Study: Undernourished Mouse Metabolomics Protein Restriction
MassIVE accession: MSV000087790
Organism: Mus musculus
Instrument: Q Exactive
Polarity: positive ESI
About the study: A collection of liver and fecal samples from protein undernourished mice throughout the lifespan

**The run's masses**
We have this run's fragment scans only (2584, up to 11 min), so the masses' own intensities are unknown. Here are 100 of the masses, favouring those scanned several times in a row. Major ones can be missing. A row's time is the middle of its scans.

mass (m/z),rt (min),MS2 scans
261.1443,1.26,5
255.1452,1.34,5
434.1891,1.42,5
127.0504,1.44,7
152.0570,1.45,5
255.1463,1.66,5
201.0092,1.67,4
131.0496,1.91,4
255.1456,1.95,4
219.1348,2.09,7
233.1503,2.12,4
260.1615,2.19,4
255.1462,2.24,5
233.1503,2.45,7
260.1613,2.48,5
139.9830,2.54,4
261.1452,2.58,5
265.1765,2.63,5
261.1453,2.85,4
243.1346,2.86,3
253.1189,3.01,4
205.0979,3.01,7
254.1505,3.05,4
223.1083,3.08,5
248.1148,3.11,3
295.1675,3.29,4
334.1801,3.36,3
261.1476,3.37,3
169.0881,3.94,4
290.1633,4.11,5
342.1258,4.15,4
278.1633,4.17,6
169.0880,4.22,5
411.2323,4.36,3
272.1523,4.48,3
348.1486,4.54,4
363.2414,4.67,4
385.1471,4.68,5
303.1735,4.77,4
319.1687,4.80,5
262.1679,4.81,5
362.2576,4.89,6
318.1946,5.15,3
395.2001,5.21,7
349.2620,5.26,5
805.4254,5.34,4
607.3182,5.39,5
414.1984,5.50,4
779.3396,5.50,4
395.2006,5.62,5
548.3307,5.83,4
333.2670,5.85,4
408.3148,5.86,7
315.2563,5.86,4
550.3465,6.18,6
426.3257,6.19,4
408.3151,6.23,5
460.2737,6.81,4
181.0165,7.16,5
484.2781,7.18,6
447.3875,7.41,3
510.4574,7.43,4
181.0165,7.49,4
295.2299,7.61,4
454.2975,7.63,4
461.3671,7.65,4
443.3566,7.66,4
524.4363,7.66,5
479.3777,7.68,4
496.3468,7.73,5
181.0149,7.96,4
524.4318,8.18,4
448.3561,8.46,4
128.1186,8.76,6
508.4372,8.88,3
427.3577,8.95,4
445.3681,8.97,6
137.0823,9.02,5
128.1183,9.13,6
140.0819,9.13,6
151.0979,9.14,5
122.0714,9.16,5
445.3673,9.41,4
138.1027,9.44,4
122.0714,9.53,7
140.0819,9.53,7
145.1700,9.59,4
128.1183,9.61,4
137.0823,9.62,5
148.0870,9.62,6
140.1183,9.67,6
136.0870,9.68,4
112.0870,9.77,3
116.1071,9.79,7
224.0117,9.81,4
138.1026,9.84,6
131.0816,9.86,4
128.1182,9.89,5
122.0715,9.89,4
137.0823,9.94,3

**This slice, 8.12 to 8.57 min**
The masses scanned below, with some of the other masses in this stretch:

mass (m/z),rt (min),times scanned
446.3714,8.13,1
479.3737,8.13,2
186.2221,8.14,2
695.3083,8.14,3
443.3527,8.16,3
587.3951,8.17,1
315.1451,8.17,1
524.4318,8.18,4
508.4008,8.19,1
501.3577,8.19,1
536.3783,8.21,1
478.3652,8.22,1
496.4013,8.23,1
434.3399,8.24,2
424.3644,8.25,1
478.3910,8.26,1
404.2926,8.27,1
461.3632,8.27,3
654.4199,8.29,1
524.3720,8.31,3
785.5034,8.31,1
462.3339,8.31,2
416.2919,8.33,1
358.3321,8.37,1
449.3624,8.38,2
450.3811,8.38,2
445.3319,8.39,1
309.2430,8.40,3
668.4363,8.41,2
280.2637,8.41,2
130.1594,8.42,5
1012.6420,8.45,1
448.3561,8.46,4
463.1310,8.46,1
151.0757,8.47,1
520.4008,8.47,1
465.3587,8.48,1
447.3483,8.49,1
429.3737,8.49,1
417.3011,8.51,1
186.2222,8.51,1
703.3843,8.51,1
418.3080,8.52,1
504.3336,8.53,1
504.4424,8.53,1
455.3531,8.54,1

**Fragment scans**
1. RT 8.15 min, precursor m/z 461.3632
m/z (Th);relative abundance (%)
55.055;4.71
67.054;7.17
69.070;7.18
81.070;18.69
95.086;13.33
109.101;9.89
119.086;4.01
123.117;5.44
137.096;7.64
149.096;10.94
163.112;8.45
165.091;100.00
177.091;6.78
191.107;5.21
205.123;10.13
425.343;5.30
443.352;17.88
Mass differences fit H2O to 443.352. Likely formula C29H48O4 ([M+H]+, ion C29H49O4+). This scan alone may not settle the call. (p = 0.74).
Chance of each structure for C29H48O4 [M+H]+:
- 24% 13'-carboxy-alpha-tocopherol, Cc1c(C)c2c(c(C)c1O)CCC(C)(CCCC(C)CCCC(C)CCCC(C)C(=O)O)O2
- 6% Cc1c(C)c2c(c(C)c1O)CC1(OO1)C(C)(CCCC(C)CCCC(C)CCCC(C)C)O2
- 70% other

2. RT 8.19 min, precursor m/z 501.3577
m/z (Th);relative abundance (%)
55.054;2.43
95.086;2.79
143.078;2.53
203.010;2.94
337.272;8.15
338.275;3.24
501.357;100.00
[M+Na]+ of C29H50O5; a weak lead is Cc1c(C)c2c(c(C)c1O)CCC(C)(CCCC(C)CCCC(C)(O)CCC(O)C(C)(C)O)O2 or something close to it. Another ion of the same compound would help confirm this. (p = 0.50)

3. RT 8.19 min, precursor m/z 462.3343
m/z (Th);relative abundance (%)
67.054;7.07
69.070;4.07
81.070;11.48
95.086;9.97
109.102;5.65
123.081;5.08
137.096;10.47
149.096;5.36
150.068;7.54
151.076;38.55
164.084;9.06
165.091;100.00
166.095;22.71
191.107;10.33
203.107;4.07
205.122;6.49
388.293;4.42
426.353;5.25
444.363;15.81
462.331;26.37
Likely formula C24H45N3O4 ([M+Na]+, ion C24H45N3NaO4+). Another ion of the same compound would help confirm this. (p = 0.77)

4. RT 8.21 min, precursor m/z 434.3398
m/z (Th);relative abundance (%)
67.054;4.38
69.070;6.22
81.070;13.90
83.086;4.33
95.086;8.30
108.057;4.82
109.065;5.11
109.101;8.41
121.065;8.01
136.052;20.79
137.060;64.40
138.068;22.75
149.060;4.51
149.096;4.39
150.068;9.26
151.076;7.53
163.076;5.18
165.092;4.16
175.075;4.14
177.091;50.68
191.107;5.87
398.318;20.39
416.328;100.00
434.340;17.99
Mass differences fit H2O to 416.328, 2 H2O to 398.318. Fragments with one fitting formula: 69.070 C5H9+. Tentative formulas, best first: C25H44N3O3+ 0.89. Top candidate: [M+H]+ of C25H43N3O3. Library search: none.

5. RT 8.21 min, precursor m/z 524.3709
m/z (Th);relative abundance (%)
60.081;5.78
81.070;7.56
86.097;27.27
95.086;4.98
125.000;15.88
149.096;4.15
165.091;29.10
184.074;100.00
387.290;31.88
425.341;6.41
Level 3: LPC 18:0 | C26H54NO7P | [M+H]+.

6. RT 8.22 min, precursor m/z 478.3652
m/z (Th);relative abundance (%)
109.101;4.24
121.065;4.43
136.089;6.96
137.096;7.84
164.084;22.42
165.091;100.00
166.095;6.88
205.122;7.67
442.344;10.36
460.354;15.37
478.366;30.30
Mass differences fit H2O to 460.354, 2 H2O to 442.344. Tentative formulas, best first: C27H48N3O4+ 0.54; C32H48NO2+ 0.43. Top candidate: [M+H]+ of C27H47N3O4. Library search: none.

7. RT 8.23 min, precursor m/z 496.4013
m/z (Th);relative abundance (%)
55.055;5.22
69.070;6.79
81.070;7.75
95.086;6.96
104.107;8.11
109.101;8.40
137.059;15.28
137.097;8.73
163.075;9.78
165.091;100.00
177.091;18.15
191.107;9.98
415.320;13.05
Appears at about the same time as scan 2, and together they fit one molecule, C29H50O5, as [M+Na]+ there and [M+NH4]+ here. That would make the ion C29H54NO5+.
Chance of each structure for C29H50O5 [M+NH4]+:
- 4% Cc1c(C)c2c(c(C)c1O)CCC(C)(CCCC(C)CCCC(C)(O)CCC(O)C(C)(C)O)O2
- 4% Cc1c(C)c2c(c(C)c1O)CCC(C)(CCCC(CO)CCCC(CO)CCCC(C)CO)O2
- 3% Cc1c(C)c(O)c(CCC(C)(O)CCCC(C)CCCC(C)CCCC(C)C(=O)O)c(C)c1O (in silico)
- 89% other

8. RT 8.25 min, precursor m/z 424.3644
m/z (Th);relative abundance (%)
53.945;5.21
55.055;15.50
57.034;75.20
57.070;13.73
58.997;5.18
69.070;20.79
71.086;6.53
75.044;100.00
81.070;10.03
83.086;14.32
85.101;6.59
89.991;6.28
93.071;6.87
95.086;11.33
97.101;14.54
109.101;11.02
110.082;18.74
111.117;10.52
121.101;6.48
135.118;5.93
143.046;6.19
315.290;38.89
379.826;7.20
Likely formula C22H46O6 ([M+NH4]+, ion C22H50NO6+). (p = 0.76).
Chance of each structure for C22H46O6 [M+NH4]+:
- 26% 3-[16-(2,3-dihydroxypropoxy)hexadecoxy]propane-1,2-diol, OCC(O)COCCCCCCCCCCCCCCCCOCC(O)CO
- 74% other

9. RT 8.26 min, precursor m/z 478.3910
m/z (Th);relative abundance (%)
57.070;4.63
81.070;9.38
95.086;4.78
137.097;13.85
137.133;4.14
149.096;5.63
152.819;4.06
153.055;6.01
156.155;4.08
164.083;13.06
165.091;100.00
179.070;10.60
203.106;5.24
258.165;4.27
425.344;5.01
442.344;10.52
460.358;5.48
Elutes with scan 1, and the two masses fit one molecule, C29H48O4, as [M+H]+ there and [M+NH4]+ here. [M+NH4]+ of C29H48O4; a weak lead is 13'-carboxy-alpha-tocopherol, Cc1c(C)c2c(c(C)c1O)CCC(C)(CCCC(C)CCCC(C)CCCC(C)C(=O)O)O2 or something close to it. (p = 0.50)

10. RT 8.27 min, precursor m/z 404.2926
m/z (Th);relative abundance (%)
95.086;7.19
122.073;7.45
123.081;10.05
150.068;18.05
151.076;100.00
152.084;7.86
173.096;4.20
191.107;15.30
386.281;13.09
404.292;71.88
Mass differences fit H2O to 386.281. Tentative formulas, best first: C23H38N3O3+ 0.64. Top candidate: [M+H]+ of C23H37N3O3. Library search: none.

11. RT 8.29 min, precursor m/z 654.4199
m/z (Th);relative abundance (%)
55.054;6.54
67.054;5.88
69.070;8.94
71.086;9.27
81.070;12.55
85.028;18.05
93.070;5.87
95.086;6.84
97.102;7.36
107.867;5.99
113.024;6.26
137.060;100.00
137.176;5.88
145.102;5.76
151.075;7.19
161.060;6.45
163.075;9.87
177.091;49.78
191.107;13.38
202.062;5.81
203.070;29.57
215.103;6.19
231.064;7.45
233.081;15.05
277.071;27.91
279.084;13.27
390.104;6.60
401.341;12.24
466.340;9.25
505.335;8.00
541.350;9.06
Fragments with one fitting formula: 97.102 C7H13+, 71.086 C5H11+, 69.070 C5H9+, 55.054 C4H7+. Tentative formulas, best first: C35H60NO10+ 0.11. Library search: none.

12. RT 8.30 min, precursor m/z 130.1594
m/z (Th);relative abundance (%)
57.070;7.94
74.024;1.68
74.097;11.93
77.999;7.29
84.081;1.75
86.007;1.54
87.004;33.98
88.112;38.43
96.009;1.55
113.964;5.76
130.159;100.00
The ion is C8H20N+. (p = 1.00)

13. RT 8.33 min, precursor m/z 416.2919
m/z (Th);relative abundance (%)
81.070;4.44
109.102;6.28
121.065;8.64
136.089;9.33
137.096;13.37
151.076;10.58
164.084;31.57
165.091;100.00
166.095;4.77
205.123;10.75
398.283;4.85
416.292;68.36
Tentative formulas, best first: C24H38N3O3+ 0.45. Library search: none.

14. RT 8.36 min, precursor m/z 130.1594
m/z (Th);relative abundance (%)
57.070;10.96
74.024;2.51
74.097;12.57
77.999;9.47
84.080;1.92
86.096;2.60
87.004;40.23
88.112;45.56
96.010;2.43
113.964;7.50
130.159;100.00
The ion is C8H20N+. (p = 1.00)

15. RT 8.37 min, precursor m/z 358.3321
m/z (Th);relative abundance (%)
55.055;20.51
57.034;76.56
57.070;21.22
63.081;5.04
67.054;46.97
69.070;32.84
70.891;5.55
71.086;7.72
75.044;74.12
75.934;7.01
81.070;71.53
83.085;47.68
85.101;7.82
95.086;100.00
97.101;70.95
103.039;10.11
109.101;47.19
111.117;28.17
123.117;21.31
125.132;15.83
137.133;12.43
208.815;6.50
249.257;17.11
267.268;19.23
Mass differences fit C3H9NO2 to 267.268. Likely formula C21H40O3 ([M+NH4]+, ion C21H44NO3+). This scan alone may not settle the call. (p = 0.85)

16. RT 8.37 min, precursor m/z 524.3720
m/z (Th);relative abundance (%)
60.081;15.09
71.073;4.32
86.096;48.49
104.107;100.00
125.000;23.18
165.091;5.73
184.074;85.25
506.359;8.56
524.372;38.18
[M+H]+ of LPC 18:0, C26H54NO7P (rule-based lipid annotation).

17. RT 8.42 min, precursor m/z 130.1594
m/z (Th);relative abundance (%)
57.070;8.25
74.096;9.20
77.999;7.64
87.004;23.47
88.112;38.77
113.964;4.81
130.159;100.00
The ion is C8H20N+. (p = 1.00)

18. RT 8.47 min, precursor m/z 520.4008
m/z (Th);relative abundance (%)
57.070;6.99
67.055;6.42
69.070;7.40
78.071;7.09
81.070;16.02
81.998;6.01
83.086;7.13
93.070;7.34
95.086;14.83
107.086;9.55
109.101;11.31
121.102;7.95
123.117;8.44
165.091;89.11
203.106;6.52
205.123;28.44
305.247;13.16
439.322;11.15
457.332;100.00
Likely formula C31H50O5 ([M+NH4]+, ion C31H54NO5+). (p = 0.93)

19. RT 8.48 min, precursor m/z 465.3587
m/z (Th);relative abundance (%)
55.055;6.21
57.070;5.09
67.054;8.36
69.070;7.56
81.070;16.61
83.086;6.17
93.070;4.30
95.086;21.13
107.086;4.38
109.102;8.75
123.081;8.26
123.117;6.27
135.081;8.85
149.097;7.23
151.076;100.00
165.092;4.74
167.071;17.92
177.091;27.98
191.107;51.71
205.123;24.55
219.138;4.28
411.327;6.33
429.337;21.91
The ion is C28H49O5+. Another ion of the same compound would help confirm this. (p = 0.93)

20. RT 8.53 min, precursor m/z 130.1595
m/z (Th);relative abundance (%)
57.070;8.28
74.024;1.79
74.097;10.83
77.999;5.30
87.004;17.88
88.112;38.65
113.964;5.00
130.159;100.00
The ion is C8H20N+. Possibly formed in the source. (p = 1.00)

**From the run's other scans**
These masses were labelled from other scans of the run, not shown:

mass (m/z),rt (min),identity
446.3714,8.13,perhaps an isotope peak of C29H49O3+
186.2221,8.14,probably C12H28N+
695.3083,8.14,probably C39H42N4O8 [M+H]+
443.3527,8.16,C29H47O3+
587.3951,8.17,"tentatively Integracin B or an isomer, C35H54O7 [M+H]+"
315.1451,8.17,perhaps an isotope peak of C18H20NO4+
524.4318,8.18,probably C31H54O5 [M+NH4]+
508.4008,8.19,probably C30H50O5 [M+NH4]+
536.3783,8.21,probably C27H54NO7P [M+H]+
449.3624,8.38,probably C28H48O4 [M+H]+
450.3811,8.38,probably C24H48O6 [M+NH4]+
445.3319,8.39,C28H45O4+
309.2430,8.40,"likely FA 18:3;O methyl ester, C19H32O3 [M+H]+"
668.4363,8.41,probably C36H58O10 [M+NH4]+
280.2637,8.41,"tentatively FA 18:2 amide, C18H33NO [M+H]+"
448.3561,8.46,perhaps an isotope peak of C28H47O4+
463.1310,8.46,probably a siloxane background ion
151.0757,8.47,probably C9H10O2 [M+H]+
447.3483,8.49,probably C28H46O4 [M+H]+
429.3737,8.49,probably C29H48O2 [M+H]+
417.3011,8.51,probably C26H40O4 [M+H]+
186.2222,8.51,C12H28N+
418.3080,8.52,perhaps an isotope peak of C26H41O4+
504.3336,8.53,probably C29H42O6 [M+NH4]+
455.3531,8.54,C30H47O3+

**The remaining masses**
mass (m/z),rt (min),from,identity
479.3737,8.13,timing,probably [M+H]+ of the molecule that gives 501.3577 (C29H50O5)
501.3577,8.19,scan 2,"tentatively Cc1c(C)c2c(c(C)c1O)CCC(C)(CCCC(C)CCCC(C)(O)CCC(O)C(C)(C)O)O2 or an isomer, C29H50O5 [M+Na]+"
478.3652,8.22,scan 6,no label
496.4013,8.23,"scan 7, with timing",probably [M+NH4]+ of the molecule that gives 501.3577 (C29H50O5)
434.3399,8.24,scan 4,no label
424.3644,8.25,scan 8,probably C22H46O6 [M+NH4]+
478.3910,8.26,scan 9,"tentatively 13'-carboxy-alpha-tocopherol or an isomer, C29H48O4 [M+NH4]+"
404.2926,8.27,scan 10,no label
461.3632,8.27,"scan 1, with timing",probably [M+H]+ of the molecule that gives 478.3910 (tentatively 13'-carboxy-alpha-tocopherol or an isomer)
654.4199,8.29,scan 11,no label
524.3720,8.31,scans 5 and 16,"LPC 18:0, C26H54NO7P [M+H]+"
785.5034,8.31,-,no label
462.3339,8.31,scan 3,probably C24H45N3O4 [M+Na]+
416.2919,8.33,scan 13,no label
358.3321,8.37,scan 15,probably C21H40O3 [M+NH4]+
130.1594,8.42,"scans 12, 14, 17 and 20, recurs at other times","C8H20N+ (perhaps background, or a peak's tail)"
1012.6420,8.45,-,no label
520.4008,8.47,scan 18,probably C31H50O5 [M+NH4]+
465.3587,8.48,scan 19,probably C28H49O5+
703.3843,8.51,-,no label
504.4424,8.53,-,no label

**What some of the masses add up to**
- At 8.19 min, 3 masses probably come from one molecule, tentatively Cc1c(C)c2c(c(C)c1O)CCC(C)(CCCC(C)CCCC(C)(O)CCC(O)C(C)(C)O)O2 or an isomer (C29H50O5): 501.3577 [M+Na]+, 479.3737 [M+H]+ and 496.4013 [M+NH4]+.
- At 8.26 min, 2 masses probably come from one molecule, tentatively 13'-carboxy-alpha-tocopherol or an isomer (C29H48O4): 478.3910 [M+NH4]+ and 461.3632 [M+H]+.